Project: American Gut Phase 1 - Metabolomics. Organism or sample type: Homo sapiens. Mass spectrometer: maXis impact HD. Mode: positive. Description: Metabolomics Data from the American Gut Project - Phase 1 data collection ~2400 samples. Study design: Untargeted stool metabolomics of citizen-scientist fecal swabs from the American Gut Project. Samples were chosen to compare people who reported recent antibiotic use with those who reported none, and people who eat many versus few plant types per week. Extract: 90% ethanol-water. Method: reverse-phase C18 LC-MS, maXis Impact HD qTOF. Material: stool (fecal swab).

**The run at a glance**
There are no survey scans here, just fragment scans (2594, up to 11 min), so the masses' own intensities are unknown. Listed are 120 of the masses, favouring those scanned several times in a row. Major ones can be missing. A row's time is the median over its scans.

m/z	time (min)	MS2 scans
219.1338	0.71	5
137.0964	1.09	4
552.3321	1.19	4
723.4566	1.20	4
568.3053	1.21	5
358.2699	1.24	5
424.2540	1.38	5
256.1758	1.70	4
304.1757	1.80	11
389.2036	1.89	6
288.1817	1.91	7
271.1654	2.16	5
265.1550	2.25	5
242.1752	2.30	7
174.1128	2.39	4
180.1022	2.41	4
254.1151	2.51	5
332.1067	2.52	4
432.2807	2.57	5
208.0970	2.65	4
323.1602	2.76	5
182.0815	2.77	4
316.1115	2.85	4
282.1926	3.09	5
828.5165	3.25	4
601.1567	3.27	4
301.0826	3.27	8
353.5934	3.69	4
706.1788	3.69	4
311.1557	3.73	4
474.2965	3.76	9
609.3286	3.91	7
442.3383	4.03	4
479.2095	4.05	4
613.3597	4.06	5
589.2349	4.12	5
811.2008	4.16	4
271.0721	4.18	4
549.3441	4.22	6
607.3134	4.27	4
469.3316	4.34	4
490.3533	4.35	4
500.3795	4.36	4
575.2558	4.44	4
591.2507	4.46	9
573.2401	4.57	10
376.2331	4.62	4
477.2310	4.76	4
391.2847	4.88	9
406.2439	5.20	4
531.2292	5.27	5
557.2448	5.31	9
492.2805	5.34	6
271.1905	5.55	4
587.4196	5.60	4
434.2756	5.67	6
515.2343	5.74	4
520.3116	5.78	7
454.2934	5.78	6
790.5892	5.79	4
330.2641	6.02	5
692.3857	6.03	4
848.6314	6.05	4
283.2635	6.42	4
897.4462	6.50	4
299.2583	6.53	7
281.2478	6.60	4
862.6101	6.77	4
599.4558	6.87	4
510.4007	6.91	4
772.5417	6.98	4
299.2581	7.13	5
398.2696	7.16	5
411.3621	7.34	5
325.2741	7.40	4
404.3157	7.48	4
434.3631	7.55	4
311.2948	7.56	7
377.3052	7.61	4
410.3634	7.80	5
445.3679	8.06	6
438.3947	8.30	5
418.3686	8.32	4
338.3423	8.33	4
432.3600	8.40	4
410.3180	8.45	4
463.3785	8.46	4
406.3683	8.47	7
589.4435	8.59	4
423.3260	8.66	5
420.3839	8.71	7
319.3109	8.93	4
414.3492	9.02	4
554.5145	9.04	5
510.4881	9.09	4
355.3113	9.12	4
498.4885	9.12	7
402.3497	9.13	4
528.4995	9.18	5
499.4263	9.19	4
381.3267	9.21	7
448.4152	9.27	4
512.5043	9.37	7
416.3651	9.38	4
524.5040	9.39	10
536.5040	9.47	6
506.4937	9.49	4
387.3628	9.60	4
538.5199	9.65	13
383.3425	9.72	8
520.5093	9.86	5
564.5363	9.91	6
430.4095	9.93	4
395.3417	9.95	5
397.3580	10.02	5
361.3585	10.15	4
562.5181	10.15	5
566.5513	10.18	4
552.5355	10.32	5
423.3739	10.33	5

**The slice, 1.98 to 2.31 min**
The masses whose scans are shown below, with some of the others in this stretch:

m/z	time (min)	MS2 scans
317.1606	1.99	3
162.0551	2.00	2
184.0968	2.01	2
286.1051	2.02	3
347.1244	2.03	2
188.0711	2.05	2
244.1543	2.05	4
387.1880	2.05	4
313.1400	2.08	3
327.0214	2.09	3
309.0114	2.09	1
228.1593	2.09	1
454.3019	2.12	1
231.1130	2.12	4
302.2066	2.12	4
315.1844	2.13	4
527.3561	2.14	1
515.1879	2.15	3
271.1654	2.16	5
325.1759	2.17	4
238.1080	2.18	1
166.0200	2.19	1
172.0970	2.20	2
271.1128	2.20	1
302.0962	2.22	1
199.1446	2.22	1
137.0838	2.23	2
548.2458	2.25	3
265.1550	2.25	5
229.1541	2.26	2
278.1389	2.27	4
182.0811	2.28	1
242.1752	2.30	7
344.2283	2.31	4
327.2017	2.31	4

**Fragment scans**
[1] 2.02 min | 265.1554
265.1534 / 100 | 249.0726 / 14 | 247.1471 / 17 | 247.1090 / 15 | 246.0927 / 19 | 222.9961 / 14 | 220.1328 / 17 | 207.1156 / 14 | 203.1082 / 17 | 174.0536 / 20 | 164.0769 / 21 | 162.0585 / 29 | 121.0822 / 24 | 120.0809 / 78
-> Low-mass fragments fit 120.0809 C8H10N+. Formula: undetermined. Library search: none.

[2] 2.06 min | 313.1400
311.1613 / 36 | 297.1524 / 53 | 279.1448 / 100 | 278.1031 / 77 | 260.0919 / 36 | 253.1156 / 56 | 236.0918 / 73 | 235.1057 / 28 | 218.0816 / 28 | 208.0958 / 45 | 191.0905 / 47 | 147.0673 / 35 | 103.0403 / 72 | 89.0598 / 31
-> Likely formula C14H17NO6 ([M+NH4]+, ion C14H21N2O6+).

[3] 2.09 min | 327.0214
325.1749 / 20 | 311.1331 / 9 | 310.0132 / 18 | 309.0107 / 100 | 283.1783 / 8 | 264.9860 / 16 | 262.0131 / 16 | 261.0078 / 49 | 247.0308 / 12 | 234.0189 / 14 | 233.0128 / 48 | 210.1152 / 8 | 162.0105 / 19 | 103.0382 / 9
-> Tentative composition C13H12ClN2O4S+. A better scan would help confirm this.

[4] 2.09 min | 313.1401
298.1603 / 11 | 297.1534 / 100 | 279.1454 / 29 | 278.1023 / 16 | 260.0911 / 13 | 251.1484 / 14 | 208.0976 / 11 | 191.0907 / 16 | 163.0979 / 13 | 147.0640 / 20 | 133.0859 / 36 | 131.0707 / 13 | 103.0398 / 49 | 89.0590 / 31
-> Losses from the precursor: H2O + NH3 to 278.1023. Low-mass fragments fit 163.0979 C8H11N4+, 133.0859 C6H13O3+, 131.0707 C6H11O3+. Formula: undetermined. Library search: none.

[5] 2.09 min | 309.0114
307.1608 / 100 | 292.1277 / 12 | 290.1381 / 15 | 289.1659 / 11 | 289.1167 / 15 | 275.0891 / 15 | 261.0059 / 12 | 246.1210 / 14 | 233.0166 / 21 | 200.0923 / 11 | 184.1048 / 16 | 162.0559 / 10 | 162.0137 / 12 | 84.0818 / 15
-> Tentative composition C11H9N4O3S2+. Another ion of the same compound would help confirm this. Some main peaks are unassigned, so the spectrum may be mixed.

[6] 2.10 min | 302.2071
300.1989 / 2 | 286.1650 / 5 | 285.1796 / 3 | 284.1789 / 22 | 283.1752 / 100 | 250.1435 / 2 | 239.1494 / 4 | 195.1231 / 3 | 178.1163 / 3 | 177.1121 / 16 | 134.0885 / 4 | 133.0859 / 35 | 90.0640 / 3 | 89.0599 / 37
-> Reads as magnesium adduct ion (MgC16H31O2Na+).

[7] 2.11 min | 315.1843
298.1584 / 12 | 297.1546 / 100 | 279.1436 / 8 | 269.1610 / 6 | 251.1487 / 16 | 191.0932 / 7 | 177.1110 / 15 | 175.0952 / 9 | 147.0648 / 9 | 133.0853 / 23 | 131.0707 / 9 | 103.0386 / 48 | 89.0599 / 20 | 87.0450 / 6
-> Reads as magnesium adduct ion (MgC15H31O3S+).

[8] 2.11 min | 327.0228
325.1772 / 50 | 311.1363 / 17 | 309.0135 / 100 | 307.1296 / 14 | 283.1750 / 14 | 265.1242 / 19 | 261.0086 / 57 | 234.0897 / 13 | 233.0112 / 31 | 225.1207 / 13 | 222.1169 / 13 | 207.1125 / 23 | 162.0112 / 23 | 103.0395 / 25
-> Losses from the precursor: H2O to 309.0135. Low-mass fragments fit 103.0395 C4H7O3+. Formula: undetermined. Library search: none.

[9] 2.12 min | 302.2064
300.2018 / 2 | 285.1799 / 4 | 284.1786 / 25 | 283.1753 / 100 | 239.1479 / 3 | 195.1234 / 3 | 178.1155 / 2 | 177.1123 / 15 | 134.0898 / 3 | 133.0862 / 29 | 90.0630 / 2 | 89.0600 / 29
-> Reads as magnesium adduct ion (MgC16H31O2Na+).

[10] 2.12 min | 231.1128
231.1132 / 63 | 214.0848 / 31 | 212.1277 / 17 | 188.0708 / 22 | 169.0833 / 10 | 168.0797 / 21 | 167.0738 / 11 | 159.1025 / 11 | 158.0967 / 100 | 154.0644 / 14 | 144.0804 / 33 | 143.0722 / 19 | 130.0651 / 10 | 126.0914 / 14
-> Tentatively Tetrahydroharman-3-carboxylic acid, CC1NC(C(=O)O)Cc2c1[nH]c1ccccc21 or a related isomer (C13H14N2O2, [M+H]+).
Possible structures for C13H14N2O2 [M+H]+ (probability): Tetrahydroharman-3-carboxylic acid, CC1NC(C(=O)O)Cc2c1[nH]c1ccccc21: 32%; none of these: 68%
Peak formulas, by exact mass: 231.1132: precursor; 188.0708: C11H10NO2+; 167.0738: C12H9N+•; 158.0967: C11H12N+; 154.0644: C11H8N+; 144.0804: C10H10N+; 143.0722: C10H9N+•; 130.0651: C9H8N+; 126.0914: C7H12NO+

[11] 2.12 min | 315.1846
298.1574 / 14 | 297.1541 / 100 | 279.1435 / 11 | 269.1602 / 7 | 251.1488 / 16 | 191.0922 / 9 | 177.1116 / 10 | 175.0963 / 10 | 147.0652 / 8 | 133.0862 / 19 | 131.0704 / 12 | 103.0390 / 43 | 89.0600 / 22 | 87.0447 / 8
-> Reads as magnesium adduct ion (MgC15H31O3S+).

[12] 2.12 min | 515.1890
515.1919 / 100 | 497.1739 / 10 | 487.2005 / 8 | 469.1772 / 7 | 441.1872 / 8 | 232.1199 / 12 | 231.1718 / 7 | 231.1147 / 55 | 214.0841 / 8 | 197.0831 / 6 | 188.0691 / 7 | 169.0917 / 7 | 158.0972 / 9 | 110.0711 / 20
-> Low-mass fragments fit 158.0972 C11H12N+, 110.0711 C5H8N3+. Formula: undetermined. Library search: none.

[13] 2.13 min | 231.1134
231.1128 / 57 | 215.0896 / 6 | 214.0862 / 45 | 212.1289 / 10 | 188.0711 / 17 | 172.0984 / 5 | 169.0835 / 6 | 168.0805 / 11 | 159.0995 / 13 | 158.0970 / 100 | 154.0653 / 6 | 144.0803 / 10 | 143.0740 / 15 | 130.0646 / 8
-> Likely Tetrahydroharman-3-carboxylic acid, CC1NC(C(=O)O)Cc2c1[nH]c1ccccc21 (C13H14N2O2, [M+H]+). Class: Harmala alkaloids.
Possible structures for C13H14N2O2 [M+H]+ (probability): Tetrahydroharman-3-carboxylic acid, CC1NC(C(=O)O)Cc2c1[nH]c1ccccc21: 72%; none of these: 28%
Peak formulas, by exact mass: 231.1128: precursor; 214.0862: C13H12NO2+; 188.0711: C11H10NO2+; 168.0805: C12H10N+; 158.0970: C11H12N+; 154.0653: C11H8N+; 144.0803: C10H10N+; 143.0740: C10H9N+•; 130.0646: C9H8N+ indolylmethyl (quinolinium)

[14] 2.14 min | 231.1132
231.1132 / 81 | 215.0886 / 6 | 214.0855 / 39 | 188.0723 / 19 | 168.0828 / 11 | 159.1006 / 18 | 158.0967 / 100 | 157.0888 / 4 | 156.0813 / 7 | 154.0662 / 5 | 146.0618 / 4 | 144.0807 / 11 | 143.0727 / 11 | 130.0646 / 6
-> Likely Tetrahydroharman-3-carboxylic acid, CC1NC(C(=O)O)Cc2c1[nH]c1ccccc21 (C13H14N2O2, [M+H]+).
Possible structures for C13H14N2O2 [M+H]+ (probability): Tetrahydroharman-3-carboxylic acid, CC1NC(C(=O)O)Cc2c1[nH]c1ccccc21: 74%; none of these: 26%
Peak formulas, by exact mass: 231.1132: precursor; 158.0967: C11H12N+; 156.0813: C11H10N+; 154.0662: C11H8N+; 144.0807: C10H10N+; 143.0727: C10H9N+•; 130.0646: C9H8N+ indolylmethyl (quinolinium)

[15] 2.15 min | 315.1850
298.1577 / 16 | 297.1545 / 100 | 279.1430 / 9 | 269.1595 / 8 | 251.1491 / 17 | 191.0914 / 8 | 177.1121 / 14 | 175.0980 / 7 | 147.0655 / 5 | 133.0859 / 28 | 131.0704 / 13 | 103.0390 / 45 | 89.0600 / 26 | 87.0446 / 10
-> Reads as magnesium adduct ion (MgC15H31O3S+).

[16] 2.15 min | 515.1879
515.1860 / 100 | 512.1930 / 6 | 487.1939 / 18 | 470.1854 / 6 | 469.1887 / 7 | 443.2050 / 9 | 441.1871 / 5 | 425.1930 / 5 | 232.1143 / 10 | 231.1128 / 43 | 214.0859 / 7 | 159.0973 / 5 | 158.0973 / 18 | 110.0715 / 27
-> Losses from the precursor: CO to 487.1939, C2H2O3 to 441.1871. Low-mass fragments fit 110.0715 C5H8N3+. Formula: undetermined. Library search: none.

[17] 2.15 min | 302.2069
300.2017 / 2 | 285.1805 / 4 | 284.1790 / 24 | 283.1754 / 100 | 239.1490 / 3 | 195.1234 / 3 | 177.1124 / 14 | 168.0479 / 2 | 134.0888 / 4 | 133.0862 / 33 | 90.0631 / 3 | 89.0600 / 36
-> Reads as magnesium adduct ion (MgC16H31O2Na+).

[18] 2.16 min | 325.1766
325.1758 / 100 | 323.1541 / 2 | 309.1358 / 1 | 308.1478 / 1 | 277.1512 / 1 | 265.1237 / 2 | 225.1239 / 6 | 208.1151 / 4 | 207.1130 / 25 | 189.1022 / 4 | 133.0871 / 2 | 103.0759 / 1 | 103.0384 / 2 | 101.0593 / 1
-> Likely formula C16H24N2O5 ([M+H]+, ion C16H25N2O5+). A better scan would help confirm this.
Peak formulas, by exact mass: 325.1758: precursor; 225.1239: C11H17N2O3+; 207.1130: C11H15N2O2+; 189.1022: C11H13N2O+; 133.0871: C6H13O3+; 103.0759: C5H11O2+; 103.0384: C4H7O3+; 101.0593: C5H9O2+

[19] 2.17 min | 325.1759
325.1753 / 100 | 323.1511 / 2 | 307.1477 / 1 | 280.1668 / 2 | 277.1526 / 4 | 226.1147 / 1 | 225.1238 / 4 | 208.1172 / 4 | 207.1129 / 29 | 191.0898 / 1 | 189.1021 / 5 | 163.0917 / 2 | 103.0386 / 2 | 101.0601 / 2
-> Likely formula C16H24N2O5 ([M+H]+, ion C16H25N2O5+). A better scan would help confirm this.
Peak formulas, by exact mass: 325.1753: precursor; 225.1238: C11H17N2O3+; 207.1129: C11H15N2O2+; 189.1021: C11H13N2O+; 103.0386: C4H7O3+; 101.0601: C5H9O2+

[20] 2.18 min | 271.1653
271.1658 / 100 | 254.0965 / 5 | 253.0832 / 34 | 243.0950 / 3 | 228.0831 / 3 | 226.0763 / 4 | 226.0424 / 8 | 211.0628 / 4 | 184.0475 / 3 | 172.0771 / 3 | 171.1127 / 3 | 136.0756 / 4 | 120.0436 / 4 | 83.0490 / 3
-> Low-mass fragments fit 171.1127 C8H15N2O2+, 136.0756 C8H10NO+, 83.0490 C5H7O+. Formula: undetermined. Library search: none.

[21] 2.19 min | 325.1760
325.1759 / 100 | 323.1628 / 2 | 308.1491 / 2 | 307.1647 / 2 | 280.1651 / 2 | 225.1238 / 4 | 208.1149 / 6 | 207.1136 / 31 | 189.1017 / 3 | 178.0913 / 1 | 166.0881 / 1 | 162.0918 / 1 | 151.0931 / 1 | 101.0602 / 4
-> Likely formula C16H24N2O5 ([M+H]+, ion C16H25N2O5+). A better scan would help confirm this.
Peak formulas, by exact mass: 325.1759: precursor; 308.1491: C16H22NO5+; 307.1647: C16H23N2O4+; 225.1238: C11H17N2O3+; 207.1136: C11H15N2O2+; 189.1017: C11H13N2O+; 162.0918: C10H12NO+; 101.0602: C5H9O2+

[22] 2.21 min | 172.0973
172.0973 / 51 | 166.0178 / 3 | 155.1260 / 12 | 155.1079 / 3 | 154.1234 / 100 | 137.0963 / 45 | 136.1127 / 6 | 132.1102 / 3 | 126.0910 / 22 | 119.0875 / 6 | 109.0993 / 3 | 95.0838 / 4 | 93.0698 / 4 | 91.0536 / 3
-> Ion formula C8H14NO3+; adduct and structure open. A better scan would help confirm this.

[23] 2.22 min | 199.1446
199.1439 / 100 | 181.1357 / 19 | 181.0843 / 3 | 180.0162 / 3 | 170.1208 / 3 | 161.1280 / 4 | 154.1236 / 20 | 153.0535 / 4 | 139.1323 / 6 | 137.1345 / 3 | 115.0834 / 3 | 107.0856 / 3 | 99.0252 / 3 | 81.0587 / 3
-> Losses from the precursor: CH3NO to 154.1236. Low-mass fragments fit 107.0856 C8H11+. Formula: undetermined. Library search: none.

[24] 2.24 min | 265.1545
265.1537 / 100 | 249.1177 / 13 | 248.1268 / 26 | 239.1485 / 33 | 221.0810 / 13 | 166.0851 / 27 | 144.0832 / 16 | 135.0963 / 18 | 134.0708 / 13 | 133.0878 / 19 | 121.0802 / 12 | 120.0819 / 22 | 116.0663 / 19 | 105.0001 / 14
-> Ion formula C14H21N2O3+; adduct and structure open. A better scan would help confirm this.

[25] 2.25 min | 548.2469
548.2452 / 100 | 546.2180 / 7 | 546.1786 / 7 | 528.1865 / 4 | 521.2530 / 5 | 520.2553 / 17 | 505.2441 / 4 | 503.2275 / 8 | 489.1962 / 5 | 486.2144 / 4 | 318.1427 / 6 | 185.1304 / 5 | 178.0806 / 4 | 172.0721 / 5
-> Low-mass fragments fit 172.0721 C6H10N3O3+. Formula: undetermined. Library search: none.

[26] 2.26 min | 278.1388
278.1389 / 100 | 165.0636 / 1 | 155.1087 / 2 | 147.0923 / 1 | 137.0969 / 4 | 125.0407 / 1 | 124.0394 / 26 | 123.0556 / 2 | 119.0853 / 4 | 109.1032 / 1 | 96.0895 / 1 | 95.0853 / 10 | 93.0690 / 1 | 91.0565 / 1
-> Ion formula C15H20NO4+; adduct and structure open.
Peak formulas, by exact mass: 278.1389: precursor; 137.0969: C9H13O+; 124.0394: C6H6NO2+; 119.0853: C9H11+; 95.0853: C7H11+

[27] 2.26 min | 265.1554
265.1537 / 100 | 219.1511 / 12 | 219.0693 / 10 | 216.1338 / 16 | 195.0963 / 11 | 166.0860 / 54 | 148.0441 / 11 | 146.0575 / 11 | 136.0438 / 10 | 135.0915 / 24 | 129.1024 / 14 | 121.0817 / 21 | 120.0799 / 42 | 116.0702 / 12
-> Tentative composition C14H21N2O3+. A better scan would help confirm this.

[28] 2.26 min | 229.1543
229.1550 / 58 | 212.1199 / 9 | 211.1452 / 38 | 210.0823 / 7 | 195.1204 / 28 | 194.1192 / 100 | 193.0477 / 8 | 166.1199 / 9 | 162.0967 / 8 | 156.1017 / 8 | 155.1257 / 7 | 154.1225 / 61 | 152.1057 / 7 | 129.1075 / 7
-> Likely formula C11H20N2O3 ([M+H]+, ion C11H21N2O3+).

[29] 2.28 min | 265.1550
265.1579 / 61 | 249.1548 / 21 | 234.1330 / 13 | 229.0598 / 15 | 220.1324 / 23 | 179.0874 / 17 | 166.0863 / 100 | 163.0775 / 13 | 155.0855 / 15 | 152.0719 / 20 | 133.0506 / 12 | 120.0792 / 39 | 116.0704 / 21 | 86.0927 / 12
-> Low-mass fragments fit 155.0855 C12H11+, 116.0704 C5H10NO2+. Formula: undetermined. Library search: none.

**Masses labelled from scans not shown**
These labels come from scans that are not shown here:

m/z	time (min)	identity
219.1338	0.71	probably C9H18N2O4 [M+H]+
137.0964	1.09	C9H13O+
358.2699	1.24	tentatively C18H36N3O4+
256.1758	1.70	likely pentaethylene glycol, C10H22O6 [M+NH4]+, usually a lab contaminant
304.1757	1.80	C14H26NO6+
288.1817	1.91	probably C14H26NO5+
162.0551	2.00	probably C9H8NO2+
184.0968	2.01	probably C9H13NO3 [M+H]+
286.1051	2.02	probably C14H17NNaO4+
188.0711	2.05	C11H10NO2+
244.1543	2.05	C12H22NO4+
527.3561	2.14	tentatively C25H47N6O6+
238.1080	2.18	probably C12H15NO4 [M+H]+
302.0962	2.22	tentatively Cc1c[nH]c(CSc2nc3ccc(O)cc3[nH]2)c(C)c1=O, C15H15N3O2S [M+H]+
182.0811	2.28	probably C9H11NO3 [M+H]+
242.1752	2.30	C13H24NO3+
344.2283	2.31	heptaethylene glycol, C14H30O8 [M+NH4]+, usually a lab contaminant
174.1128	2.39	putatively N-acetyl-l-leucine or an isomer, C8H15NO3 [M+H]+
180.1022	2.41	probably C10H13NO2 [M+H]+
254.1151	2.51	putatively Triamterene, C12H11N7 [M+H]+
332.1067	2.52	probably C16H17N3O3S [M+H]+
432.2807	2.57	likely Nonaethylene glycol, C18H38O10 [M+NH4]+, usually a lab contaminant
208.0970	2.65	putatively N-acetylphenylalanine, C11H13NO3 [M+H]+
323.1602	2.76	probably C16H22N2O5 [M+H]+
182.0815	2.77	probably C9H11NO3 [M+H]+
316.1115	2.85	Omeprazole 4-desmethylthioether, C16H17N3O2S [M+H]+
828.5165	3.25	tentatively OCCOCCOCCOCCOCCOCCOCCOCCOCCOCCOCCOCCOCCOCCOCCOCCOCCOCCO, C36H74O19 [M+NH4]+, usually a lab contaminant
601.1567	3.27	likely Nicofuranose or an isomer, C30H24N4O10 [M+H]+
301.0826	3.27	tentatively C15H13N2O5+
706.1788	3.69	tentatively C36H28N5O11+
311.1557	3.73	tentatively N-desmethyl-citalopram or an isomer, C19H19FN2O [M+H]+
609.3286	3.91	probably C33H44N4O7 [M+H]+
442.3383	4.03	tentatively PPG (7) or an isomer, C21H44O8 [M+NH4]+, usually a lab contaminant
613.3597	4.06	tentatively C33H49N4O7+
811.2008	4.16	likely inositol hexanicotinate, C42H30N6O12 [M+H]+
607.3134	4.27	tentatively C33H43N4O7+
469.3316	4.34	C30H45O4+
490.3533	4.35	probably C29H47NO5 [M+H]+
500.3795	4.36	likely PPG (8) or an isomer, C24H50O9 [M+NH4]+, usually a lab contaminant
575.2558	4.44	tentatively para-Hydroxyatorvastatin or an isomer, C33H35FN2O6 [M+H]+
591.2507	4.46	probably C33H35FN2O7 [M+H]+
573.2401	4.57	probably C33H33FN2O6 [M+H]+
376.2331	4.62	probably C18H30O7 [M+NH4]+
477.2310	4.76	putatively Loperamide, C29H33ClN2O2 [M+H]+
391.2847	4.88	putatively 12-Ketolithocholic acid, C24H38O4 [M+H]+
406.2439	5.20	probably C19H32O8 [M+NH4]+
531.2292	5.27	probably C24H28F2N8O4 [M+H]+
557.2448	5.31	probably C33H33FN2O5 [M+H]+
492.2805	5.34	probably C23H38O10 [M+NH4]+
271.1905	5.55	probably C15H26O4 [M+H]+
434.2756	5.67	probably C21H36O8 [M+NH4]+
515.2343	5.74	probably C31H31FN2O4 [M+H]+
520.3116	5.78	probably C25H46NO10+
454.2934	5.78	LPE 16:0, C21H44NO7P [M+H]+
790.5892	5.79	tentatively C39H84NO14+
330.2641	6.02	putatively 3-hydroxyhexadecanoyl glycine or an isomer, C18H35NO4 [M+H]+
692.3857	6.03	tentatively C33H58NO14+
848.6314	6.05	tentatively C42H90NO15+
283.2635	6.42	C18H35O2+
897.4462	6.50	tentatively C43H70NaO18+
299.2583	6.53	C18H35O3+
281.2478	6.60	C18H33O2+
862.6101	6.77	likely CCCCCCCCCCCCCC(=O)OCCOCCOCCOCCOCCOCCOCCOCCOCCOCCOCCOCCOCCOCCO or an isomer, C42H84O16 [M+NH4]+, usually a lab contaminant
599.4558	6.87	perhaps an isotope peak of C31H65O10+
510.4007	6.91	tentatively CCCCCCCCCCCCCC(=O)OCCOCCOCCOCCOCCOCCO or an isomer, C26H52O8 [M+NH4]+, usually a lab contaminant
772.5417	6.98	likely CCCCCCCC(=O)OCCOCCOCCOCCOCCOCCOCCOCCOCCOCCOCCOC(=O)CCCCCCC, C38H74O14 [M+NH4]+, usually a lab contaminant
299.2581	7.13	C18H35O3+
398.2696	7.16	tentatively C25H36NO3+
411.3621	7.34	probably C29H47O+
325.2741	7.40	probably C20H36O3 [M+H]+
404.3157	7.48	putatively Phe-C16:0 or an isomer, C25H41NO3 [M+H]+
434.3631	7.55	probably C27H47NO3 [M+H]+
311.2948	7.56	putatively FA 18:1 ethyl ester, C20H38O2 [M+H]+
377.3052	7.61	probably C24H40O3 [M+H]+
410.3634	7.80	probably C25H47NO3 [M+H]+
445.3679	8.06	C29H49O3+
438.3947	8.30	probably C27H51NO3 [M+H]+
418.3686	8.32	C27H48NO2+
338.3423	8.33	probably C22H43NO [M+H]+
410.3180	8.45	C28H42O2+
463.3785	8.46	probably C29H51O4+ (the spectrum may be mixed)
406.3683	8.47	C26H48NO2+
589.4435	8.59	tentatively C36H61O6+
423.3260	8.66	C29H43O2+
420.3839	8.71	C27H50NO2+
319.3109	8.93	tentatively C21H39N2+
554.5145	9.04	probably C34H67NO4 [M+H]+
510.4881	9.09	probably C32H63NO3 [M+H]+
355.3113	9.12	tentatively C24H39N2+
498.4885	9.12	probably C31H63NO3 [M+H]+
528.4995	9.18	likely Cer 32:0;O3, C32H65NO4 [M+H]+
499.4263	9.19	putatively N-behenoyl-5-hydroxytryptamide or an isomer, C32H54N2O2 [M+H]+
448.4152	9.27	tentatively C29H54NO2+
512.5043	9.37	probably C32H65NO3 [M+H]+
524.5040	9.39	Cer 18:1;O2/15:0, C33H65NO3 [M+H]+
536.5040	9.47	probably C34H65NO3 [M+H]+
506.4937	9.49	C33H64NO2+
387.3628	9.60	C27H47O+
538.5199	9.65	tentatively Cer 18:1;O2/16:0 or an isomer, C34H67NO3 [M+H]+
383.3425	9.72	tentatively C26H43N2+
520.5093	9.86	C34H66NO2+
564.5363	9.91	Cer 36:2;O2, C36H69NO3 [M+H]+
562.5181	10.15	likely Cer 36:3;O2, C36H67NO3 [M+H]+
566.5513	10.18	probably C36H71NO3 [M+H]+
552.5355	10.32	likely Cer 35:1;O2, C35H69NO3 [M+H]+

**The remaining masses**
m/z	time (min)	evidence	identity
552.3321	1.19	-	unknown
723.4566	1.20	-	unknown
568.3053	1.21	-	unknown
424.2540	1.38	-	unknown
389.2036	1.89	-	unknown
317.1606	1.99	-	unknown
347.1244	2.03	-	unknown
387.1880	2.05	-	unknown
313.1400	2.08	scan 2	probably C14H17NO6 [M+NH4]+
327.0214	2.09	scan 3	tentatively C13H12ClN2O4S+
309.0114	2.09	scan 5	tentatively C11H9N4O3S2+ (the spectrum may be mixed)
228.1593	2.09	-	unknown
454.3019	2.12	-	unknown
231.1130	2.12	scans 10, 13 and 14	likely Tetrahydroharman-3-carboxylic acid, C13H14N2O2 [M+H]+
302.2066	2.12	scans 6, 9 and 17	probably a magnesium adduct ion
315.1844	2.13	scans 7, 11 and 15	probably a magnesium adduct ion
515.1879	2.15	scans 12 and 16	unknown
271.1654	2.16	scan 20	unknown
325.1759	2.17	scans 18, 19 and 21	probably C16H24N2O5 [M+H]+
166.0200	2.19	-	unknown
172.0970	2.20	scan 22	probably C8H14NO3+
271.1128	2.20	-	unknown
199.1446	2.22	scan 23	unknown
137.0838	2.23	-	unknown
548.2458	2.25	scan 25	unknown
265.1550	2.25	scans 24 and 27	probably C14H21N2O3+
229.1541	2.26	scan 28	probably C11H20N2O3 [M+H]+
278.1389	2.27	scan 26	C15H20NO4+
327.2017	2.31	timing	probably [M+H]+ of the molecule that gives 344.2283 (heptaethylene glycol), usually a lab contaminant
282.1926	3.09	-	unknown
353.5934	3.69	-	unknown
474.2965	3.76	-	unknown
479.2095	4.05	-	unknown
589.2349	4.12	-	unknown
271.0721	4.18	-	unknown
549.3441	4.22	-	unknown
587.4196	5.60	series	likely an ethoxylated polymer, in a series 44.026 Da apart in neutral mass
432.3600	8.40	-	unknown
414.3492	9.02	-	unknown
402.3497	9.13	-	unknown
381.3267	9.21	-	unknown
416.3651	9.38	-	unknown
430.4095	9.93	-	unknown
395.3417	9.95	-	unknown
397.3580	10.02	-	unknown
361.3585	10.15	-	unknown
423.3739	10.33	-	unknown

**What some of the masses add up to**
- At 2.31 min, 2 masses probably come from one molecule, heptaethylene glycol (C14H30O8), usually a lab contaminant: 344.2283 [M+NH4]+ and 327.2017 [M+H]+.